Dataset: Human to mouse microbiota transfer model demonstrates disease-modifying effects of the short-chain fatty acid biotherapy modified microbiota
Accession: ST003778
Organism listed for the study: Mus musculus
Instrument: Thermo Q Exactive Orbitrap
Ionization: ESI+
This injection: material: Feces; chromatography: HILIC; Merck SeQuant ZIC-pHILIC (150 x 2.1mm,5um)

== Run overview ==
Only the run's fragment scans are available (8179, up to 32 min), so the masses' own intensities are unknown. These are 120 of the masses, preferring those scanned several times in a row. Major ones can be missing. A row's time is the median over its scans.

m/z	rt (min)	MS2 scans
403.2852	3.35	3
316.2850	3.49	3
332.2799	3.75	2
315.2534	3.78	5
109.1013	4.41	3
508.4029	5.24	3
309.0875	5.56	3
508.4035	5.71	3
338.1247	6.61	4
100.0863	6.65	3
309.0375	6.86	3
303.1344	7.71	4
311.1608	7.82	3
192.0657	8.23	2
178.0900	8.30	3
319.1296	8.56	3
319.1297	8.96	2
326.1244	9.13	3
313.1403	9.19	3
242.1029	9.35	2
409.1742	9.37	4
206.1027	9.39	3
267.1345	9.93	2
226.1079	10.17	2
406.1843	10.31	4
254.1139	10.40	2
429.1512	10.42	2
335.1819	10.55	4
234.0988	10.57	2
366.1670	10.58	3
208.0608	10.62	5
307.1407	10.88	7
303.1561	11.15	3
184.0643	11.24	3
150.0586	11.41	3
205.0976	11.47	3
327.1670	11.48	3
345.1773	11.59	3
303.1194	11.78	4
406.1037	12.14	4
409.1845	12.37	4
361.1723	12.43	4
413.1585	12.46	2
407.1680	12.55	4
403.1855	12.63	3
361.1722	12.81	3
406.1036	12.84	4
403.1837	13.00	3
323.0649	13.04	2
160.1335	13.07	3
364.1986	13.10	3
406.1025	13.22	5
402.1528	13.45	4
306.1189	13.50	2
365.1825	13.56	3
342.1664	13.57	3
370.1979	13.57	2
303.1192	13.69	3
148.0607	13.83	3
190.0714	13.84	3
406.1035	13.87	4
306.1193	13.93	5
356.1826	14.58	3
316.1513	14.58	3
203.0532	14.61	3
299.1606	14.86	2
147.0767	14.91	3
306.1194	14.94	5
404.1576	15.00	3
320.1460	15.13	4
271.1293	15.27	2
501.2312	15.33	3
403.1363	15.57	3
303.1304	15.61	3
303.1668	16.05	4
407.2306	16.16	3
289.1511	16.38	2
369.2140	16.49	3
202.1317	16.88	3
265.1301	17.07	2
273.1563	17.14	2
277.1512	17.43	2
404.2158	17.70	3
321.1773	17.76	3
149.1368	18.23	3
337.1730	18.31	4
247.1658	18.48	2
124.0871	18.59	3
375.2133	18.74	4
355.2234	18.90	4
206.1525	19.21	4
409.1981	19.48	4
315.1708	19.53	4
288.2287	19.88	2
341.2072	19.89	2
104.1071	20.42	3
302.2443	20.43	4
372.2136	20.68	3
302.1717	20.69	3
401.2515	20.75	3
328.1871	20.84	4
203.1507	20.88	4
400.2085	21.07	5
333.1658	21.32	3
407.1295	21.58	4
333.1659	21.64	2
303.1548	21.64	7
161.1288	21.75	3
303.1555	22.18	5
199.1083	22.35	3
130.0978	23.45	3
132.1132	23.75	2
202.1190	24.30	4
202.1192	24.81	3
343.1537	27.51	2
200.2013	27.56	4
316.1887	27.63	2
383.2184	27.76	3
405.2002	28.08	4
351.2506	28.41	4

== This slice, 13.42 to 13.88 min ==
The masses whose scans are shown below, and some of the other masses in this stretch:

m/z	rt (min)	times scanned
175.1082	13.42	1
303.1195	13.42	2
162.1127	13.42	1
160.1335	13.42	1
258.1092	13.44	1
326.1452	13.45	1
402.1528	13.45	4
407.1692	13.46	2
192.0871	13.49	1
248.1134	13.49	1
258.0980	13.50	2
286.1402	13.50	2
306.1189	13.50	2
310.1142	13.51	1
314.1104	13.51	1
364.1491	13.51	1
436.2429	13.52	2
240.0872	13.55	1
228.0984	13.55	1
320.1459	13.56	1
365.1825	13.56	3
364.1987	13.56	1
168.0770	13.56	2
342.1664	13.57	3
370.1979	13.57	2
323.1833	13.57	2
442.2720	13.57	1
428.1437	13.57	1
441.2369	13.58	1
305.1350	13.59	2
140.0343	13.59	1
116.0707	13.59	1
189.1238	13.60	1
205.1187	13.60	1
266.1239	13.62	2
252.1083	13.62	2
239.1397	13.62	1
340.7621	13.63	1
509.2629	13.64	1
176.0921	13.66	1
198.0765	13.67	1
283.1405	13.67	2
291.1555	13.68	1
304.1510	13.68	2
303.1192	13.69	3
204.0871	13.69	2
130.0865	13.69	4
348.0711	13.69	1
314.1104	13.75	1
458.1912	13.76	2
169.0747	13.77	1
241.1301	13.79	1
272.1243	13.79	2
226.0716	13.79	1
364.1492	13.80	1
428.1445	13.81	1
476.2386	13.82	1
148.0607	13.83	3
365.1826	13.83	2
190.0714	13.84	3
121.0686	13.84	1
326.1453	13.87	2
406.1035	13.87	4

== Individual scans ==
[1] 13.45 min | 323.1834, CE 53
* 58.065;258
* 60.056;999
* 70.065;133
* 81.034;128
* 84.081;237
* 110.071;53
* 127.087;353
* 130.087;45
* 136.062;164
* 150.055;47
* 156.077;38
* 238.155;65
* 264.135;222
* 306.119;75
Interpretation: Tentative composition C14H23N6O3+.
Peak formulas, by exact mass: 58.065: C3H8N+; 70.065: C4H8N+; 81.034: C5H5O+; 84.081: C5H10N+; 110.071: C5H8N3+; 127.087: C6H11N2O+; 130.087: C6H12NO2+; 136.062: C5H6N5+; 150.055: C8H8NO2+; 238.155: C12H20N3O2+; 264.135: C13H18N3O3+

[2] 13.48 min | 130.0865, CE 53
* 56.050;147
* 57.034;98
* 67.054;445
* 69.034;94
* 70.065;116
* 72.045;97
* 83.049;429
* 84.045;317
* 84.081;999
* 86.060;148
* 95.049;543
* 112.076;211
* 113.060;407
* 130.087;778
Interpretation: Ion formula C6H12NO2+; adduct and structure open.
Peak formulas, by exact mass: 56.050: C3H6N+; 57.034: C3H5O+; 67.054: C5H7+; 69.034: C4H5O+; 70.065: C4H8N+; 72.045: C3H6NO+; 83.049: C5H7O+; 84.045: C4H6NO+; 84.081: C5H10N+; 86.060: C4H8NO+; 95.049: C6H7O+; 112.076: C6H10NO+; 113.060: C6H9O2+; 130.087: C6H12NO2+ precursor

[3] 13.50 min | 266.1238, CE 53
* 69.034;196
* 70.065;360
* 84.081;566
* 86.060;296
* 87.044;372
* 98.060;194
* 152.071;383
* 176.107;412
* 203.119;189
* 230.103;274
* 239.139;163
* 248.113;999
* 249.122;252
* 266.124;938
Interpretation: Tentative composition C10H20NO7+. Another ion of the same compound would help confirm this.
Peak formulas, by exact mass: 69.034: C4H5O+; 70.065: C4H8N+; 84.081: C5H10N+; 86.060: C4H8NO+; 87.044: C4H7O2+; 98.060: C5H8NO+; 152.071: C8H10NO2+; 230.103: C10H16NO5+; 248.113: C10H18NO6+; 266.124: C10H20NO7+ precursor

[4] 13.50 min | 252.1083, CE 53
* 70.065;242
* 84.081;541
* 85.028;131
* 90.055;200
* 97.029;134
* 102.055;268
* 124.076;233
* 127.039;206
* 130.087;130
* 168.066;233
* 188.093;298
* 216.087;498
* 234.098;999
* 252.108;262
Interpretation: Likely formula C9H17NO7 ([M+H]+, ion C9H18NO7+). Likely class: Carboxylic acids and derivatives.
Peak formulas, by exact mass: 70.065: C4H8N+; 84.081: C5H10N+; 85.028: C4H5O2+; 90.055: C3H8NO2+; 97.029: C5H5O2+; 102.055: C4H8NO2+; 124.076: C7H10NO+; 127.039: C6H7O3+; 130.087: C6H12NO2+; 168.066: C8H10NO3+; 188.093: C8H14NO4+; 216.087: C9H14NO5+; 234.098: C9H16NO6+; 252.108: C9H18NO7+ precursor
Ranked candidates for C9H17NO7 [M+H]+: N-(1-Deoxy-1-fructosyl)alanine, CC(NCC1(O)OC(CO)C(O)C1O)C(=O)O: 16%; N-(1-deoxy-fructopyranos-1-yl)-alanine betaine, CC(NCC1(O)OCC(O)C(O)C1O)C(=O)O: 11%; CC(NCC(=O)C(O)C(O)C(O)CO)C(=O)O: 6%; CC(NC(C=O)C(O)C(O)C(O)CO)C(=O)O: 4%; CC(NC1(CO)OCC(O)C(O)C1O)C(=O)O: 4%; not listed: 59%

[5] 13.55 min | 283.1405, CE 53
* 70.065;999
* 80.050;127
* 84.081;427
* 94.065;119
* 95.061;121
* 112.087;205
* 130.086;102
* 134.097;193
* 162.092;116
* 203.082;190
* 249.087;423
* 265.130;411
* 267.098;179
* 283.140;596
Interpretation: Tentative composition C12H19N4O4+.
Peak formulas, by exact mass: 70.065: C4H8N+; 80.050: C5H6N+; 84.081: C5H10N+; 94.065: C6H8N+; 95.061: C5H7N2+; 112.087: C5H10N3+; 130.086: C6H12NO2+; 134.097: C9H12N+; 162.092: C10H12NO+; 203.082: C11H11N2O2+; 265.130: C12H17N4O3+; 283.140: C12H19N4O4+ precursor

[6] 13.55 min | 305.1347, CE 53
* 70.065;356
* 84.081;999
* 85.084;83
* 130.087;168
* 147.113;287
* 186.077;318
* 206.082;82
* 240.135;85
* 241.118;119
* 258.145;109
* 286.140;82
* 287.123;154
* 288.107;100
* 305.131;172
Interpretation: Likely formula C12H20N2O7 ([M+H]+, ion C12H21N2O7+). Likely class: Carboxylic acids and derivatives.
Peak formulas, by exact mass: 70.065: C4H8N+; 84.081: C5H10N+; 130.087: C6H12NO2+; 147.113: C6H15N2O2+; 186.077: C8H12NO4+; 206.082: C11H12NO3+; 241.118: C11H17N2O4+; 287.123: C12H19N2O6+

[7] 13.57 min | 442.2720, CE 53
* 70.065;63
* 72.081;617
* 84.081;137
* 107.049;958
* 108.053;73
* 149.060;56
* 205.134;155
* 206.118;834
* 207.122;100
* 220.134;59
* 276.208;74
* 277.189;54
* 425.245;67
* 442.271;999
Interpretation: Likely formula C25H35N3O4 ([M+H]+, ion C25H36N3O4+). Likely class: Phenols.
Peak formulas, by exact mass: 70.065: C4H8N+; 72.081: C4H10N+; 84.081: C5H10N+; 107.049: C7H7O+; 149.060: C9H9O2+; 205.134: C12H17N2O+; 206.118: C12H16NO2+; 220.134: C13H18NO2+; 276.208: C16H26N3O+; 425.245: C25H33N2O4+; 442.271: C25H36N3O4+ precursor
Ranked candidates for C25H35N3O4 [M+H]+: NCCCCN(CCCNC(=O)CCc1ccc(O)cc1)C(=O)CCc1ccc(O)cc1 (in silico): 17%; O=C(CCc1ccc(O)cc1)NCCCCNCCCNC(=O)CCc1ccc(O)cc1 (in silico): 3%; not listed: 80%

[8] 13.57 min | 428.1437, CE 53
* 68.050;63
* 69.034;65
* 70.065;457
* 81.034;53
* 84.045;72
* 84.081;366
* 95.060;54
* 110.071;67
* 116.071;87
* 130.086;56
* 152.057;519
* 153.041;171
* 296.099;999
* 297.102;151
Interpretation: Small ions: 130.086 C6H12NO2+, 116.071 C5H10NO2+, 110.071 C5H8N3+, 95.060 C5H7N2+, 84.081 C5H10N+, 84.045 C4H6NO+, 81.034 C5H5O+, 70.065 C4H8N+, 69.034 C4H5O+, 68.050 C4H6N+. Commonly read as 84.081 (lysine or pipecolate immonium), 70.065 (proline immonium), though other structures fit. No formula scored well. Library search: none.

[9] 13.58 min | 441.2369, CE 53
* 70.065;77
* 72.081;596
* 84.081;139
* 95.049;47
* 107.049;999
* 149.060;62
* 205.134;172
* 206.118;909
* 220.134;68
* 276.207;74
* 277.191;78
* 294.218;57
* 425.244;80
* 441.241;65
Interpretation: Small ions: 107.049 C7H7O+, 84.081 C5H10N+, 72.081 C4H10N+, 70.065 C4H8N+. Tentative formulas, best first: C23H34N2NaO5+, score 0.17. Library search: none.

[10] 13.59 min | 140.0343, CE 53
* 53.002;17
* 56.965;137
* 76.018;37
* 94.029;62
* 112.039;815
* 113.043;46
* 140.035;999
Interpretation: Ion formula C6H6NO3+; adduct and structure open. Likely class: Pyridines and derivatives.
Peak formulas, by exact mass: 94.029: C5H4NO+; 112.039: C5H6NO2+; 140.035: C6H6NO3+ precursor

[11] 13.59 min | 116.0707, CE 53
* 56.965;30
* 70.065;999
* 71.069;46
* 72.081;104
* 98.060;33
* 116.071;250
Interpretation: Ion formula C5H10NO2+; adduct and structure open. Likely class: Carboxylic acids and derivatives.
Peak formulas, by exact mass: 70.065: C4H8N+; 72.081: C4H10N+; 116.071: C5H10NO2+ precursor

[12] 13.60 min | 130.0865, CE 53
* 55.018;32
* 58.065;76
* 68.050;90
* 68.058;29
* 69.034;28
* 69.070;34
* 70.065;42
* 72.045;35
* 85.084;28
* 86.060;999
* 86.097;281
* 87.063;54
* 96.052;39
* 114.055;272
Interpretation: Ion formula C6H12NO2+; adduct and structure open. May be an in-source fragment.
Peak formulas, by exact mass: 58.065: C3H8N+; 68.050: C4H6N+; 70.065: C4H8N+; 86.060: C4H8NO+; 86.097: C5H12N+; 114.055: C5H8NO2+

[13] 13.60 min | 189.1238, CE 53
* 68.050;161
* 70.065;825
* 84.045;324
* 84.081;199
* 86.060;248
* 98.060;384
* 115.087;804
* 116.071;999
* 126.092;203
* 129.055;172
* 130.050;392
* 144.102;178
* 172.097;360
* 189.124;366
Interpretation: Likely formula C8H16N2O3 ([M+H]+, ion C8H17N2O3+).
Peak formulas, by exact mass: 68.050: C4H6N+; 70.065: C4H8N+; 84.045: C4H6NO+; 84.081: C5H10N+; 86.060: C4H8NO+; 98.060: C5H8NO+; 115.087: C5H11N2O+; 116.071: C5H10NO2+; 126.092: C7H12NO+; 129.055: C6H9O3+; 130.050: C5H8NO3+; 144.102: C7H14NO2+; 172.097: C8H14NO3+; 189.124: C8H17N2O3+ precursor
Ranked candidates for C8H16N2O3 [M+H]+: 5-amino-2-(propanoylamino)pentanoic acid, CCC(=O)NC(CCCN)C(=O)O (in silico): 19%; not listed: 81%

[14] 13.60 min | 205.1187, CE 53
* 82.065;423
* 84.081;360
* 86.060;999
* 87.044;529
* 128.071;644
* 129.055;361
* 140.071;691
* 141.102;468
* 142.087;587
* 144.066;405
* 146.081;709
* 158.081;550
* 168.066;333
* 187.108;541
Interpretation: Likely formula C8H16N2O4 ([M+H]+, ion C8H17N2O4+). The spectrum may be mixed.
Peak formulas, by exact mass: 82.065: C5H8N+; 84.081: C5H10N+; 86.060: C4H8NO+; 87.044: C4H7O2+; 128.071: C6H10NO2+; 129.055: C6H9O3+; 140.071: C7H10NO2+; 141.102: C7H13N2O+; 142.087: C7H12NO2+; 144.066: C6H10NO3+; 146.081: C6H12NO3+; 158.081: C7H12NO3+; 187.108: C8H15N2O3+

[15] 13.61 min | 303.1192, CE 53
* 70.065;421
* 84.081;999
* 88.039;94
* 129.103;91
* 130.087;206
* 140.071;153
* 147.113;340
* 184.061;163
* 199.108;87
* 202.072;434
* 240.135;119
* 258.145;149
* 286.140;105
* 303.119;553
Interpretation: Ion formula C12H19N2O7+; adduct and structure open. Likely class: Carboxylic acids and derivatives.
Peak formulas, by exact mass: 70.065: C4H8N+; 84.081: C5H10N+; 88.039: C3H6NO2+; 129.103: C6H13N2O+; 130.087: C6H12NO2+; 140.071: C7H10NO2+; 147.113: C6H15N2O2+; 184.061: C8H10NO4+; 199.108: C9H15N2O3+; 202.072: C8H12NO5+; 303.119: C12H19N2O7+ precursor

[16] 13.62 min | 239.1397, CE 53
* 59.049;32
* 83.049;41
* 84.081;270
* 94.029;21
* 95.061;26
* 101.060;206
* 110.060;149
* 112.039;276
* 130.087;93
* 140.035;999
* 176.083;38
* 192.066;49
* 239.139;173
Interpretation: Ion formula C12H19N2O3+; adduct and structure open.
Peak formulas, by exact mass: 83.049: C5H7O+; 84.081: C5H10N+; 101.060: C5H9O2+; 110.060: C6H8NO+; 112.039: C5H6NO2+; 130.087: C6H12NO2+; 140.035: C6H6NO3+; 239.139: C12H19N2O3+ precursor

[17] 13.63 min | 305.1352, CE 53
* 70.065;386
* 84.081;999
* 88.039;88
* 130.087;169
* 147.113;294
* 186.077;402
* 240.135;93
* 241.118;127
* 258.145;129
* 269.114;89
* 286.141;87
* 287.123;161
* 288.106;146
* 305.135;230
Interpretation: Likely formula C12H20N2O7 ([M+H]+, ion C12H21N2O7+). Likely class: Carboxylic acids and derivatives.
Peak formulas, by exact mass: 70.065: C4H8N+; 84.081: C5H10N+; 88.039: C3H6NO2+; 130.087: C6H12NO2+; 147.113: C6H15N2O2+; 186.077: C8H12NO4+; 241.118: C11H17N2O4+; 269.114: C12H17N2O5+; 305.135: C12H21N2O7+ precursor

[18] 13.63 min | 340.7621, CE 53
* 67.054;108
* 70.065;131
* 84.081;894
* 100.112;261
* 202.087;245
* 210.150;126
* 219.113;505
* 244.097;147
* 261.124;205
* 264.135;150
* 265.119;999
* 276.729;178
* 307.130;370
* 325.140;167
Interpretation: Small ions: 100.112 C6H14N+, 84.081 C5H10N+, 70.065 C4H8N+, 67.054 C5H7+. Commonly read as 84.081 (lysine or pipecolate immonium), though other structures fit. No formula scored well. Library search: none. The spectrum may be mixed.

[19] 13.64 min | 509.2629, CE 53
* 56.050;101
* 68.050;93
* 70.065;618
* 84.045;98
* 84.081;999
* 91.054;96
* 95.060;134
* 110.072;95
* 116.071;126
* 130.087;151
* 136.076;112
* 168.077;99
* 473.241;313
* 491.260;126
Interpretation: Neutral losses: 2 H2O to 473.241. Small ions: 168.077 C7H10N3O2+, 136.076 C8H10NO+, 130.087 C6H12NO2+, 116.071 C5H10NO2+, 110.072 C5H8N3+, 95.060 C5H7N2+, 91.054 C7H7+, 84.081 C5H10N+, 84.045 C4H6NO+, 70.065 C4H8N+, 68.050 C4H6N+, 56.050 C3H6N+. Commonly read as 84.081 (lysine or pipecolate immonium), 70.065 (proline immonium), though other structures fit. No formula scored well. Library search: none.

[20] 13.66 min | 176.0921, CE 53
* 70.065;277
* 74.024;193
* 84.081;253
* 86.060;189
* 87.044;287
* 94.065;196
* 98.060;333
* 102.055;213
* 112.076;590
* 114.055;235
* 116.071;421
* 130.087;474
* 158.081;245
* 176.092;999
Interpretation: Likely formula C7H13NO4 ([M+H]+, ion C7H14NO4+). Likely class: Carboxylic acids and derivatives.
Peak formulas, by exact mass: 70.065: C4H8N+; 74.024: C2H4NO2+; 84.081: C5H10N+; 86.060: C4H8NO+; 87.044: C4H7O2+; 94.065: C6H8N+; 98.060: C5H8NO+; 102.055: C4H8NO2+; 112.076: C6H10NO+; 114.055: C5H8NO2+; 116.071: C5H10NO2+; 130.087: C6H12NO2+; 158.081: C7H12NO3+; 176.092: C7H14NO4+ precursor
Ranked candidates for C7H13NO4 [M+H]+: Spermidic acid, O=C(O)CCCNCCC(=O)O: 48%; not listed: 52%

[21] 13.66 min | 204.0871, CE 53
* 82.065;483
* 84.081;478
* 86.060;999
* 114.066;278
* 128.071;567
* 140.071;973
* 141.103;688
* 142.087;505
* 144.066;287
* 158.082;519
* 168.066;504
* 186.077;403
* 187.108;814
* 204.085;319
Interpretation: Likely formula C8H13NO5 ([M+H]+, ion C8H14NO5+).
Peak formulas, by exact mass: 82.065: C5H8N+; 84.081: C5H10N+; 86.060: C4H8NO+; 128.071: C6H10NO2+; 140.071: C7H10NO2+; 142.087: C7H12NO2+; 144.066: C6H10NO3+; 158.082: C7H12NO3+; 168.066: C8H10NO3+; 186.077: C8H12NO4+; 204.085: C8H14NO5+ precursor

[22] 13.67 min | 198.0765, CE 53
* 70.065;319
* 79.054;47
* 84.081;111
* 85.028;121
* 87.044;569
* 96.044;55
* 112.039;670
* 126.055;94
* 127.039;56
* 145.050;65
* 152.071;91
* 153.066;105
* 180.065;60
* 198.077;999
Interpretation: Likely formula C9H11NO4 ([M+H]+, ion C9H12NO4+).
Peak formulas, by exact mass: 70.065: C4H8N+; 79.054: C6H7+; 84.081: C5H10N+; 85.028: C4H5O2+; 87.044: C4H7O2+; 96.044: C5H6NO+; 112.039: C5H6NO2+; 126.055: C6H8NO2+; 127.039: C6H7O3+; 145.050: C6H9O4+; 152.071: C8H10NO2+; 198.077: C9H12NO4+ precursor

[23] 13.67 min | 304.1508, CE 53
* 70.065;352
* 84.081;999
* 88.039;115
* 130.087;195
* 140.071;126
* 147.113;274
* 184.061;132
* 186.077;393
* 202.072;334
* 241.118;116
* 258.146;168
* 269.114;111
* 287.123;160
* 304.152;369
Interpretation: Likely formula C12H21N3O6 ([M+H]+, ion C12H22N3O6+). Likely class: Carboxylic acids and derivatives.
Peak formulas, by exact mass: 70.065: C4H8N+; 84.081: C5H10N+; 88.039: C3H6NO2+; 130.087: C6H12NO2+; 140.071: C7H10NO2+; 147.113: C6H15N2O2+; 184.061: C8H10NO4+; 186.077: C8H12NO4+; 202.072: C8H12NO5+; 241.118: C11H17N2O4+; 258.146: C11H20N3O4+; 269.114: C12H17N2O5+; 287.123: C12H19N2O6+; 304.152: C12H22N3O6+ precursor

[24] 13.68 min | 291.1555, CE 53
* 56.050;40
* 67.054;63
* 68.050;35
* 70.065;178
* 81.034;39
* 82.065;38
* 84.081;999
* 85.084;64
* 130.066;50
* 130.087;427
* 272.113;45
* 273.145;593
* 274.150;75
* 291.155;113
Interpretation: Ion formula C12H23N2O6+; adduct and structure open. Likely class: Carboxylic acids and derivatives.
Peak formulas, by exact mass: 67.054: C5H7+; 70.065: C4H8N+; 84.081: C5H10N+; 130.066: C9H8N+; 130.087: C6H12NO2+; 273.145: C12H21N2O5+; 291.155: C12H23N2O6+ precursor

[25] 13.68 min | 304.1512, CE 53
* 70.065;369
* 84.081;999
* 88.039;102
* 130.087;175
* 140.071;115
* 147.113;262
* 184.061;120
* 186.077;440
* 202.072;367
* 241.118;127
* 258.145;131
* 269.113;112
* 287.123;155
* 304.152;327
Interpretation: Likely formula C12H21N3O6 ([M+H]+, ion C12H22N3O6+). Likely class: Carboxylic acids and derivatives.
Peak formulas, by exact mass: 70.065: C4H8N+; 84.081: C5H10N+; 88.039: C3H6NO2+; 130.087: C6H12NO2+; 140.071: C7H10NO2+; 147.113: C6H15N2O2+; 184.061: C8H10NO4+; 186.077: C8H12NO4+; 202.072: C8H12NO5+; 241.118: C11H17N2O4+; 258.145: C11H20N3O4+; 269.113: C12H17N2O5+; 304.152: C12H22N3O6+ precursor

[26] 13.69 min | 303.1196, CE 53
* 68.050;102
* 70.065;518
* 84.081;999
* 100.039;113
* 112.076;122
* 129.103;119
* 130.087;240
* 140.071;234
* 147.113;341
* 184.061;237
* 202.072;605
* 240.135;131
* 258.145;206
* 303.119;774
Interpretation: Ion formula C12H19N2O7+; adduct and structure open. Likely class: Carboxylic acids and derivatives.
Peak formulas, by exact mass: 68.050: C4H6N+; 70.065: C4H8N+; 84.081: C5H10N+; 100.039: C4H6NO2+; 112.076: C6H10NO+; 129.103: C6H13N2O+; 130.087: C6H12NO2+; 140.071: C7H10NO2+; 147.113: C6H15N2O2+; 184.061: C8H10NO4+; 202.072: C8H12NO5+; 303.119: C12H19N2O7+ precursor

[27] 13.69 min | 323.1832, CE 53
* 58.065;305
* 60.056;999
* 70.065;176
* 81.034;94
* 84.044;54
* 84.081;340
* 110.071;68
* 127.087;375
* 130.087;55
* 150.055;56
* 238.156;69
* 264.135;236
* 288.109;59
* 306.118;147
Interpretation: Tentative composition C14H23N6O3+.
Peak formulas, by exact mass: 58.065: C3H8N+; 70.065: C4H8N+; 81.034: C5H5O+; 84.044: C4H6NO+; 84.081: C5H10N+; 110.071: C5H8N3+; 127.087: C6H11N2O+; 130.087: C6H12NO2+; 150.055: C8H8NO2+; 238.156: C12H20N3O2+; 264.135: C13H18N3O3+

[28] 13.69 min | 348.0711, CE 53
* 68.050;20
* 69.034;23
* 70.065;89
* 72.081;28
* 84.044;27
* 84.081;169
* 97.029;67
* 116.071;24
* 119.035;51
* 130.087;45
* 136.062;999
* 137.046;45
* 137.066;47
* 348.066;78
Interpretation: [M+H]+ of C10H14N5O7P, probably adenosine 5'-monophosphate, Nc1ncnc2c1ncn2C1OC(COP(=O)(O)O)C(O)C1O. Likely class: Purine nucleotides.
Peak formulas, by exact mass: 70.065: C4H8N+; 84.081: C5H10N+; 97.029: C5H5O2+; 119.035: C5H3N4+; 130.087: C6H12NO2+; 136.062: C5H6N5+ protonated adenine; 137.046: C5H5N4O+
Ranked candidates for C10H14N5O7P [M+H]+: adenosine 5'-monophosphate, Nc1ncnc2c1ncn2C1OC(COP(=O)(O)O)C(O)C1O: 75%; 2'-Adenylic acid, Nc1ncnc2c1ncn2C1OC(CO)C(O)C1OP(=O)(O)O: 3%; not listed: 22%

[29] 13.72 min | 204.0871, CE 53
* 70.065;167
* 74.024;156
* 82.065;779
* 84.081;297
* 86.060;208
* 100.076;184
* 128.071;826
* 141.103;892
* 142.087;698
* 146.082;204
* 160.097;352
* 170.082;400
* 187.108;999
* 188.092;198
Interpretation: Tentative composition C8H14NO5+.
Peak formulas, by exact mass: 70.065: C4H8N+; 74.024: C2H4NO2+; 82.065: C5H8N+; 84.081: C5H10N+; 86.060: C4H8NO+; 100.076: C5H10NO+; 128.071: C6H10NO2+; 142.087: C7H12NO2+; 146.082: C6H12NO3+; 160.097: C7H14NO3+

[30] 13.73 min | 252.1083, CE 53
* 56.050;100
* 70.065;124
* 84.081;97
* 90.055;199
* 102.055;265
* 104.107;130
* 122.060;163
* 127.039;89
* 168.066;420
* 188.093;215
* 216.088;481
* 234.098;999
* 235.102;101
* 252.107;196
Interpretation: Likely formula C9H17NO7 ([M+H]+, ion C9H18NO7+). Likely class: Carboxylic acids and derivatives.
Peak formulas, by exact mass: 56.050: C3H6N+; 70.065: C4H8N+; 84.081: C5H10N+; 90.055: C3H8NO2+; 102.055: C4H8NO2+; 104.107: C5H14NO+; 122.060: C7H8NO+; 127.039: C6H7O3+; 168.066: C8H10NO3+; 216.088: C9H14NO5+; 234.098: C9H16NO6+; 252.107: C9H18NO7+ precursor
Ranked candidates for C9H17NO7 [M+H]+: N-(1-Deoxy-1-fructosyl)alanine, CC(NCC1(O)OC(CO)C(O)C1O)C(=O)O: 17%; N-(1-deoxy-fructopyranos-1-yl)-alanine betaine, CC(NCC1(O)OCC(O)C(O)C1O)C(=O)O: 11%; CC(NCC(=O)C(O)C(O)C(O)CO)C(=O)O: 6%; CC(NC(C=O)C(O)C(O)C(O)CO)C(=O)O: 4%; CC(NC1(CO)OCC(O)C(O)C1O)C(=O)O: 4%; not listed: 58%

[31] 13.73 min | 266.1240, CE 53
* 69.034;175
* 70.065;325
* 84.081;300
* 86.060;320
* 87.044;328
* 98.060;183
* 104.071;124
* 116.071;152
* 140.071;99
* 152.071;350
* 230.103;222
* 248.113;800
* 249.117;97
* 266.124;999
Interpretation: Likely formula C10H19NO7 ([M+H]+, ion C10H20NO7+). Likely class: Carboxylic acids and derivatives.
Peak formulas, by exact mass: 69.034: C4H5O+; 70.065: C4H8N+; 84.081: C5H10N+; 86.060: C4H8NO+; 87.044: C4H7O2+; 98.060: C5H8NO+; 104.071: C4H10NO2+; 116.071: C5H10NO2+; 140.071: C7H10NO2+; 152.071: C8H10NO2+; 230.103: C10H16NO5+; 248.113: C10H18NO6+; 266.124: C10H20NO7+ precursor
Ranked candidates for C10H19NO7 [M+H]+: 1-[(3-carboxypropyl)amino]-1-deoxy-fructofuranose, O=C(O)CCCNCC1(O)OC(CO)C(O)C1O: 15%; O=C(O)CCCNCC1(O)OCC(O)C(O)C1O: 9%; O=C(O)CCCNC1C(O)OC(CO)C(O)C1O: 6%; O=C(O)CCCNCC(=O)C(O)C(O)C(O)CO: 4%; O=C(O)CCCNCC1OC(O)(CO)C(O)C1O: 3%; not listed: 63%

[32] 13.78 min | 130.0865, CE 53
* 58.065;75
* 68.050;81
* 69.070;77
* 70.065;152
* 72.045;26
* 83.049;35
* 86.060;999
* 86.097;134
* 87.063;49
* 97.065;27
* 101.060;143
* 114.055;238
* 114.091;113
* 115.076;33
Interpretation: Likely formula C6H11NO2 ([M+H]+, ion C6H12NO2+).
Peak formulas, by exact mass: 58.065: C3H8N+; 68.050: C4H6N+; 69.070: C5H9+; 70.065: C4H8N+; 86.060: C4H8NO+; 86.097: C5H12N+; 101.060: C5H9O2+; 114.055: C5H8NO2+

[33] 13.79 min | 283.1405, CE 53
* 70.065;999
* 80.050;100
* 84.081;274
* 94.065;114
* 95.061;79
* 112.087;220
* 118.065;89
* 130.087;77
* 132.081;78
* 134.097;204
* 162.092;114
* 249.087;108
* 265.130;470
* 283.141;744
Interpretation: Tentative composition C12H19N4O4+.
Peak formulas, by exact mass: 70.065: C4H8N+; 80.050: C5H6N+; 84.081: C5H10N+; 94.065: C6H8N+; 95.061: C5H7N2+; 112.087: C5H10N3+; 118.065: C8H8N+; 130.087: C6H12NO2+; 132.081: C9H10N+; 134.097: C9H12N+; 162.092: C10H12NO+; 265.130: C12H17N4O3+; 283.141: C12H19N4O4+ precursor

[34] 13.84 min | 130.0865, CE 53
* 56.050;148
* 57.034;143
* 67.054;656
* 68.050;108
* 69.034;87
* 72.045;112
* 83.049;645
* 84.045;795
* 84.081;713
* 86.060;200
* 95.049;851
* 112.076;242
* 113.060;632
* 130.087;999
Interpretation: Ion formula C6H12NO2+; adduct and structure open.
Peak formulas, by exact mass: 56.050: C3H6N+; 57.034: C3H5O+; 67.054: C5H7+; 68.050: C4H6N+; 69.034: C4H5O+; 72.045: C3H6NO+; 83.049: C5H7O+; 84.045: C4H6NO+; 84.081: C5H10N+; 86.060: C4H8NO+; 95.049: C6H7O+; 112.076: C6H10NO+; 113.060: C6H9O2+; 130.087: C6H12NO2+ precursor

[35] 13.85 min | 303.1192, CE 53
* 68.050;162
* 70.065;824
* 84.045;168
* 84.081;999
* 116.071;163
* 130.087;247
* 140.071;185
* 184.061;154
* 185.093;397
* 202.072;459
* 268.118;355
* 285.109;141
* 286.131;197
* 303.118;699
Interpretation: Ion formula C12H19N2O7+; adduct and structure open. Likely class: Carboxylic acids and derivatives.
Peak formulas, by exact mass: 68.050: C4H6N+; 70.065: C4H8N+; 84.045: C4H6NO+; 84.081: C5H10N+; 116.071: C5H10NO2+; 130.087: C6H12NO2+; 140.071: C7H10NO2+; 184.061: C8H10NO4+; 185.093: C8H13N2O3+; 202.072: C8H12NO5+; 285.109: C12H17N2O6+; 303.118: C12H19N2O7+ precursor

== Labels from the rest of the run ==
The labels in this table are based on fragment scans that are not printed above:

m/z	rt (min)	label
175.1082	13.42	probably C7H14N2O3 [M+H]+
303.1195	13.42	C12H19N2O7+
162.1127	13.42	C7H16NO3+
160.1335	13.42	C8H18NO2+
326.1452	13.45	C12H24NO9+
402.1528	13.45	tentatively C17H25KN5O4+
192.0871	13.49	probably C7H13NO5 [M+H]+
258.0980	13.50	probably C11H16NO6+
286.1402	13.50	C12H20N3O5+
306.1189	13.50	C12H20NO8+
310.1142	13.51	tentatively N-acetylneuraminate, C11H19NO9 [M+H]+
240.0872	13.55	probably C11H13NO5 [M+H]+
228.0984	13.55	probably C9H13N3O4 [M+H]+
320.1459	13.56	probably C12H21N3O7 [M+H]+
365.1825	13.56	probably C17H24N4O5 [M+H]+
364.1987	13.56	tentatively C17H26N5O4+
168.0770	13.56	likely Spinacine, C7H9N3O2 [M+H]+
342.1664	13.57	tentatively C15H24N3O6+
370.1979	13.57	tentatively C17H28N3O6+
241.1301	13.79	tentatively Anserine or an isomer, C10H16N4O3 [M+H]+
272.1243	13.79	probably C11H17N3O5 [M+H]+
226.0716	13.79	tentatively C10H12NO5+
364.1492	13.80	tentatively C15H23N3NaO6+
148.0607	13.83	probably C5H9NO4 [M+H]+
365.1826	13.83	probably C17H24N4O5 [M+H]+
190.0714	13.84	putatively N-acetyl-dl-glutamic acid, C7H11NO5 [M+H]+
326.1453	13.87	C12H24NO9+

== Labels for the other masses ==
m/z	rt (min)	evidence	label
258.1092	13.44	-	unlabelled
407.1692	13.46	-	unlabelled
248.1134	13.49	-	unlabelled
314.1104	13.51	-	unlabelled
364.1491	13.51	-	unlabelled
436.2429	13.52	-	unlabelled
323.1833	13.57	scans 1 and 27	tentatively C14H23N6O3+
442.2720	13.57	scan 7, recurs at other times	probably C25H35N3O4 [M+H]+ (perhaps background, or a peak's tail)
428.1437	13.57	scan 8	unlabelled
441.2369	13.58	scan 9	unlabelled
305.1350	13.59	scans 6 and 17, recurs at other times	probably C12H20N2O7 [M+H]+ (perhaps background, or a peak's tail)
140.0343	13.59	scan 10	C6H6NO3+
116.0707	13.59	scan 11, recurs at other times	C5H10NO2+ (perhaps background, or a peak's tail)
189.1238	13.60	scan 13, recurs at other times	probably C8H16N2O3 [M+H]+ (perhaps background, or a peak's tail)
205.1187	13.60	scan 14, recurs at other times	probably C8H16N2O4 [M+H]+ (the spectrum may be mixed) (perhaps background, or a peak's tail)
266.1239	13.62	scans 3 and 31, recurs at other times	probably C10H19NO7 [M+H]+ (perhaps background, or a peak's tail)
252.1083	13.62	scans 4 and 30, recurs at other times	probably C9H17NO7 [M+H]+ (perhaps background, or a peak's tail)
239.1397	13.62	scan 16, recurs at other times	C12H19N2O3+ (perhaps background, or a peak's tail)
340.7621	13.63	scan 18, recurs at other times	unlabelled (perhaps background, or a peak's tail)
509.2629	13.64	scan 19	unlabelled
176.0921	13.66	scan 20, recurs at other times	probably C7H13NO4 [M+H]+ (perhaps background, or a peak's tail)
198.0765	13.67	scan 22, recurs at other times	probably C9H11NO4 [M+H]+ (perhaps background, or a peak's tail)
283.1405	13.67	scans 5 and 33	tentatively C12H19N4O4+
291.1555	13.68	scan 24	C12H23N2O6+
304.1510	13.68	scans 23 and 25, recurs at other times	probably C12H21N3O6 [M+H]+ (perhaps background, or a peak's tail)
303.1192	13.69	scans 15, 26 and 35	C12H19N2O7+
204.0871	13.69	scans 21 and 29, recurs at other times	probably C8H13NO5 [M+H]+ (perhaps background, or a peak's tail)
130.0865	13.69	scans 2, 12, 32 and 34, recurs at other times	probably C6H11NO2 [M+H]+ (perhaps background, or a peak's tail)
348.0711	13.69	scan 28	likely adenosine 5'-monophosphate, C10H14N5O7P [M+H]+
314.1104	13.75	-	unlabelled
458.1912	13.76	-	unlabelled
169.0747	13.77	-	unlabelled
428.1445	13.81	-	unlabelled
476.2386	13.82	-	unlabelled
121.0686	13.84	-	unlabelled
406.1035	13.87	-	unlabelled